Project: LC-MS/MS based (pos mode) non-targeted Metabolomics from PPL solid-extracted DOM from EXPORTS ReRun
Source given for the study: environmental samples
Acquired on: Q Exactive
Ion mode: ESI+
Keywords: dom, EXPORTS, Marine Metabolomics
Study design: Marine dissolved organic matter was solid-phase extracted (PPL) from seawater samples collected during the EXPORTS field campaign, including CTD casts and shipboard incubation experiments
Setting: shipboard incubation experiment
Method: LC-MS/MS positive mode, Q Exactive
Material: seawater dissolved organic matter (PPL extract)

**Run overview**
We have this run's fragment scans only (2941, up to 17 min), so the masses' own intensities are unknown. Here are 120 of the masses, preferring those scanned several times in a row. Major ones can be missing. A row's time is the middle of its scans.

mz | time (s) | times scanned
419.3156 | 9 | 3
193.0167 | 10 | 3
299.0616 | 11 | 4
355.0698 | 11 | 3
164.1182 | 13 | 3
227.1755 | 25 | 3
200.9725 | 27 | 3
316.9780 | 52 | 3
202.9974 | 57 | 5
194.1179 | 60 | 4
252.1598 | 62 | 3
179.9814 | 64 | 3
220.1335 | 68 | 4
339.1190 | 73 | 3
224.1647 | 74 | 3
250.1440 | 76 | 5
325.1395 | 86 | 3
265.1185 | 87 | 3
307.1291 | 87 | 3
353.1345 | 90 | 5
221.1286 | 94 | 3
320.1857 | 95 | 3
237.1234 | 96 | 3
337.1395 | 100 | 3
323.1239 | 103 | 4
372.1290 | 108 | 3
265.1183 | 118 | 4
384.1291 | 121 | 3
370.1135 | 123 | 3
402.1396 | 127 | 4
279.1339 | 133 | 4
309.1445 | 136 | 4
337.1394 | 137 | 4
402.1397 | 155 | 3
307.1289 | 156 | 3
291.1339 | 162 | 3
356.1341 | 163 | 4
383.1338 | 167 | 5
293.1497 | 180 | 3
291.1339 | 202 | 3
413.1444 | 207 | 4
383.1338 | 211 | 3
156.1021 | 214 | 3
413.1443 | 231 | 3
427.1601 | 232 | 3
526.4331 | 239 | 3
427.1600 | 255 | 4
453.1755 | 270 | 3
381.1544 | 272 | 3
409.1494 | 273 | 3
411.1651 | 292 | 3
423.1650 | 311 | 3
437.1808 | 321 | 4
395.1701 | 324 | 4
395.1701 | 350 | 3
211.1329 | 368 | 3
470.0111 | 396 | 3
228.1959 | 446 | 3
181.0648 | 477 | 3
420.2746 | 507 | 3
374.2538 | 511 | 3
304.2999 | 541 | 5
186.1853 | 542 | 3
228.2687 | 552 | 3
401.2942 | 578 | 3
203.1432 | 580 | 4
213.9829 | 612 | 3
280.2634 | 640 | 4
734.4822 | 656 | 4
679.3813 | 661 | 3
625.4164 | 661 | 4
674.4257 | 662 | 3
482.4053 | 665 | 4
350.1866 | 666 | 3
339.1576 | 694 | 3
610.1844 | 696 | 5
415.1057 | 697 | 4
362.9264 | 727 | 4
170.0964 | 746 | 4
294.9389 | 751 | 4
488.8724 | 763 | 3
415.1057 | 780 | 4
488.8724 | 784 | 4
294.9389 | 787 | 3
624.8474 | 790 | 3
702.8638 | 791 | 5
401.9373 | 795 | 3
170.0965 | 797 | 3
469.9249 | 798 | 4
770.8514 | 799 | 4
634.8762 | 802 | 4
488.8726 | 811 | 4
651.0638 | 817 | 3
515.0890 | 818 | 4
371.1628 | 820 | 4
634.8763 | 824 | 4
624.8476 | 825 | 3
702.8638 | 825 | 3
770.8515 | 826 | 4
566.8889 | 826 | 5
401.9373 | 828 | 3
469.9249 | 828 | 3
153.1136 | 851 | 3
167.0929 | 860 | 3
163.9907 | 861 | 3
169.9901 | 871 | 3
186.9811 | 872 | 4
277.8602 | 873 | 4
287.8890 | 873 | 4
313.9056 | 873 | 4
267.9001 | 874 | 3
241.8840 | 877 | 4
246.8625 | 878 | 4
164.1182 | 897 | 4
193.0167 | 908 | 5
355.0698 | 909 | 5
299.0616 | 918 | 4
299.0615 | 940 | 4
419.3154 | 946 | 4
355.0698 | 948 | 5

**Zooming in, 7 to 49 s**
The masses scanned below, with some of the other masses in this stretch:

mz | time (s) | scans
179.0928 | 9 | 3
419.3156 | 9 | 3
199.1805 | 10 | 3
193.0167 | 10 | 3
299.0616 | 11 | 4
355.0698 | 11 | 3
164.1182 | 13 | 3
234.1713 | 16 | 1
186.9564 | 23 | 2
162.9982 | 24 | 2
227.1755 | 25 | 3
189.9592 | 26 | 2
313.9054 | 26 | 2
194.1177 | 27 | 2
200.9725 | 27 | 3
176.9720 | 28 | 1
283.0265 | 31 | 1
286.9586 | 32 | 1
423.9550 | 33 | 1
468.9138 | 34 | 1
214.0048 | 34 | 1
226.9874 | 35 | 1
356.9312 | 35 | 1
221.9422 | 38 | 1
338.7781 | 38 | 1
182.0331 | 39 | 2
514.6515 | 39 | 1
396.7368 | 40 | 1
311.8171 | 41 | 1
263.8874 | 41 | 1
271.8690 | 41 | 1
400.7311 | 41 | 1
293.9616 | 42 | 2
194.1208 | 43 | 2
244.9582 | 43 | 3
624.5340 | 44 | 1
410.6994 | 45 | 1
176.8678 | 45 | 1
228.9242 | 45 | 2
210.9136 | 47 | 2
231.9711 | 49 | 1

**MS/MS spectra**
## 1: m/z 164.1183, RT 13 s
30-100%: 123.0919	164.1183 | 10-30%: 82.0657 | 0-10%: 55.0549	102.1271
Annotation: Peaks explained: 123.0919 C7H11N2+, 82.0657 C5H8N+, 55.0549 C4H7+. The ion is C9H14N3+. (p = 1.00)

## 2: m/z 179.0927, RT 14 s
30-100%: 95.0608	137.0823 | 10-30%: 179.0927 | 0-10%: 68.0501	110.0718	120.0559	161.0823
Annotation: Fragment formulas: 161.0823 C8H9N4+, 137.0823 C6H9N4+, 120.0559 C6H6N3+, 95.0608 C5H7N2+, 68.0501 C4H6N+. The ion is C8H11N4O+. (p = 1.00)

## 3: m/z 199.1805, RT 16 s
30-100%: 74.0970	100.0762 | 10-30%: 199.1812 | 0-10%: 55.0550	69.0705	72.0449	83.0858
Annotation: Assigned product ions: 100.0762 C5H10NO+, 74.0970 C4H12N+. Ion C11H23N2O+, likely [M+H]+ of C11H22N2O; structure open. (p = 0.96). Class: Organic carbonic acids and derivatives.
Possible structures for C11H22N2O [M+H]+ (probability): 3-cyclohexyl-1,1-diethylurea, CCN(CC)C(=O)NC1CCCCC1 (0.20); other (0.80)

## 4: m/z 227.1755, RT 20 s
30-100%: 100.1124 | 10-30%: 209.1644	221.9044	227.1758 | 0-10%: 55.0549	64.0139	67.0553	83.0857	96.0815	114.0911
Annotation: Peaks explained: 100.1124 C6H14N+, 96.0815 C6H10N+, 83.0857 C6H11+. The ion is C12H23N2O2+. (p = 0.99).
Possible structures for C12H22N2O2 [M+H]+ (probability): 1,8-diazacyclotetradecane-2,7-dione, O=C1CCCCC(=O)NCCCCCCN1 (0.40); other (0.60)

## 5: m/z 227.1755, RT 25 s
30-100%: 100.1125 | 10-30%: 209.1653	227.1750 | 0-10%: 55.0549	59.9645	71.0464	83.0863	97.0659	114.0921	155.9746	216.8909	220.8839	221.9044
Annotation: The ion is C12H23N2O2+. (p = 0.99).
Possible structures for C12H22N2O2 [M+H]+ (probability): 1,8-diazacyclotetradecane-2,7-dione, O=C1CCCCC(=O)NCCCCCCN1 (0.40); other (0.60)

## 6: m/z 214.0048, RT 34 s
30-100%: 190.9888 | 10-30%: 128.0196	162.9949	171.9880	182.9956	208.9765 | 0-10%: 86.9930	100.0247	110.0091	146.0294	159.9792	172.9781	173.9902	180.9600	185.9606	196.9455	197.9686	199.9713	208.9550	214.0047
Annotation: Likely inorganic or metal-containing ion. This scan alone may not settle the call. (p = 0.78)

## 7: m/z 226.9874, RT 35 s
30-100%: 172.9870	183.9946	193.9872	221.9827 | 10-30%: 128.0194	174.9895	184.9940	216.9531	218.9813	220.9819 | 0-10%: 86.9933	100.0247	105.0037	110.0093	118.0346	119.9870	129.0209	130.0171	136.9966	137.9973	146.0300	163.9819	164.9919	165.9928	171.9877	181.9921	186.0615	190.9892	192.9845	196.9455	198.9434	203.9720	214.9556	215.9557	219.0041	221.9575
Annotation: Likely inorganic or metal-containing ion. This scan alone may not settle the call. (p = 0.78)

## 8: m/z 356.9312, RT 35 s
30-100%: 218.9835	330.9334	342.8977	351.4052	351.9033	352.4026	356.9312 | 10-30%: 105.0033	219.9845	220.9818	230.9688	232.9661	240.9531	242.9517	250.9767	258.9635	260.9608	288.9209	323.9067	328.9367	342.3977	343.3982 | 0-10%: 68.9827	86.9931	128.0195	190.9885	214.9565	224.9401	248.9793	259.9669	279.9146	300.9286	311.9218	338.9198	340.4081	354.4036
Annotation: Likely inorganic or metal-containing ion. (p = 0.80)

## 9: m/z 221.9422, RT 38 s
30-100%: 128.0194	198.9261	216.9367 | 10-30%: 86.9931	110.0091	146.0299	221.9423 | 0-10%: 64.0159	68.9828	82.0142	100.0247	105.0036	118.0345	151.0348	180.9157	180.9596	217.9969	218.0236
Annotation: Likely metal adduct ion. (p = 0.58)

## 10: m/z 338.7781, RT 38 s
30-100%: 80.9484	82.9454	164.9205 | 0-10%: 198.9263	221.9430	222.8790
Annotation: Likely inorganic or metal-containing ion. (p = 0.80)

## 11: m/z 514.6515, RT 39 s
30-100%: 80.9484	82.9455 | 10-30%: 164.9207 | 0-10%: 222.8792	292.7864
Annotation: Likely inorganic or metal-containing ion. (p = 0.80)

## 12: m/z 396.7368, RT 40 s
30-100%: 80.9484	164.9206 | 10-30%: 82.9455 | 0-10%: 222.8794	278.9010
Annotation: Likely inorganic or metal-containing ion. (p = 0.80)

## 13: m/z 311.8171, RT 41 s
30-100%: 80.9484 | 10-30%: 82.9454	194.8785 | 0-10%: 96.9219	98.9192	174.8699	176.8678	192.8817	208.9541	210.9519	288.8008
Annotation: Likely inorganic or metal-containing ion. (p = 0.80)

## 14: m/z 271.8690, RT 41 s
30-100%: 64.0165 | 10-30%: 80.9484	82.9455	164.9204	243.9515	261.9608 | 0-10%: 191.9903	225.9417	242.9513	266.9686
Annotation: Likely inorganic or metal-containing ion. (p = 0.80)

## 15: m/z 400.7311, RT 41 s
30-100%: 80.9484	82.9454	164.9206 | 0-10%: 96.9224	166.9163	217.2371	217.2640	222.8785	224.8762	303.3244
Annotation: Likely inorganic or metal-containing ion. (p = 0.80)

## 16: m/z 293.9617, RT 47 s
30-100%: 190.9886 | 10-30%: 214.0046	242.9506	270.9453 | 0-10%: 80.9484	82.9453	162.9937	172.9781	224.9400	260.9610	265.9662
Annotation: Likely inorganic or metal-containing ion. (p = 0.80)

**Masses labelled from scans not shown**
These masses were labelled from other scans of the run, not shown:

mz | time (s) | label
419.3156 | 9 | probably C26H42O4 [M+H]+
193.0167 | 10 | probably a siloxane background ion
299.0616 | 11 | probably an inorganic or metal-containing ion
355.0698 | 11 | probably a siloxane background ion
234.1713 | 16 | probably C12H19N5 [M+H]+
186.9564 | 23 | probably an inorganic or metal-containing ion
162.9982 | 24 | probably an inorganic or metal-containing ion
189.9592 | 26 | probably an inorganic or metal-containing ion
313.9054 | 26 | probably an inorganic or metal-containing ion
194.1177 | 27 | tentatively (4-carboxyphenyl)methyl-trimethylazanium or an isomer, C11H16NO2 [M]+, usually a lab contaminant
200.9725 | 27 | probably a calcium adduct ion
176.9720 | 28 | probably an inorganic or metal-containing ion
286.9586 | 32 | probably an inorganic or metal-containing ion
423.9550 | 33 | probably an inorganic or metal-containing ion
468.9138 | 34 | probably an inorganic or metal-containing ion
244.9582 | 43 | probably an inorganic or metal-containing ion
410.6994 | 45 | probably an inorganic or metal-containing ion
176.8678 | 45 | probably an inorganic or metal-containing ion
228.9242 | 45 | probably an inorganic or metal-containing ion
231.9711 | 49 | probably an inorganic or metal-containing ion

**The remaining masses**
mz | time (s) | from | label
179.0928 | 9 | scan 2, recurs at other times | C8H11N4O+ (perhaps background, or a peak's tail)
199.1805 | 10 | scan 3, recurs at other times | probably C11H22N2O [M+H]+ (perhaps background, or a peak's tail)
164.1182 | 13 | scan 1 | C9H14N3+
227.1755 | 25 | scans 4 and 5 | C12H23N2O2+
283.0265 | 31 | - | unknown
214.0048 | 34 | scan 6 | probably an inorganic or metal-containing ion
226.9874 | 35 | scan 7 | probably an inorganic or metal-containing ion
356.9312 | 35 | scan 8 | probably an inorganic or metal-containing ion
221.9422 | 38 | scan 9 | probably a metal adduct ion
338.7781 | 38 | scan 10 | probably an inorganic or metal-containing ion
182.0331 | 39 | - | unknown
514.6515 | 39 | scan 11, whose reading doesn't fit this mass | unknown
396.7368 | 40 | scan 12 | probably an inorganic or metal-containing ion
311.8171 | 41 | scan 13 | probably an inorganic or metal-containing ion
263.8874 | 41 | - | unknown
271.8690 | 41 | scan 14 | probably an inorganic or metal-containing ion
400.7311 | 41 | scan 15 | probably an inorganic or metal-containing ion
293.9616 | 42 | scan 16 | probably an inorganic or metal-containing ion
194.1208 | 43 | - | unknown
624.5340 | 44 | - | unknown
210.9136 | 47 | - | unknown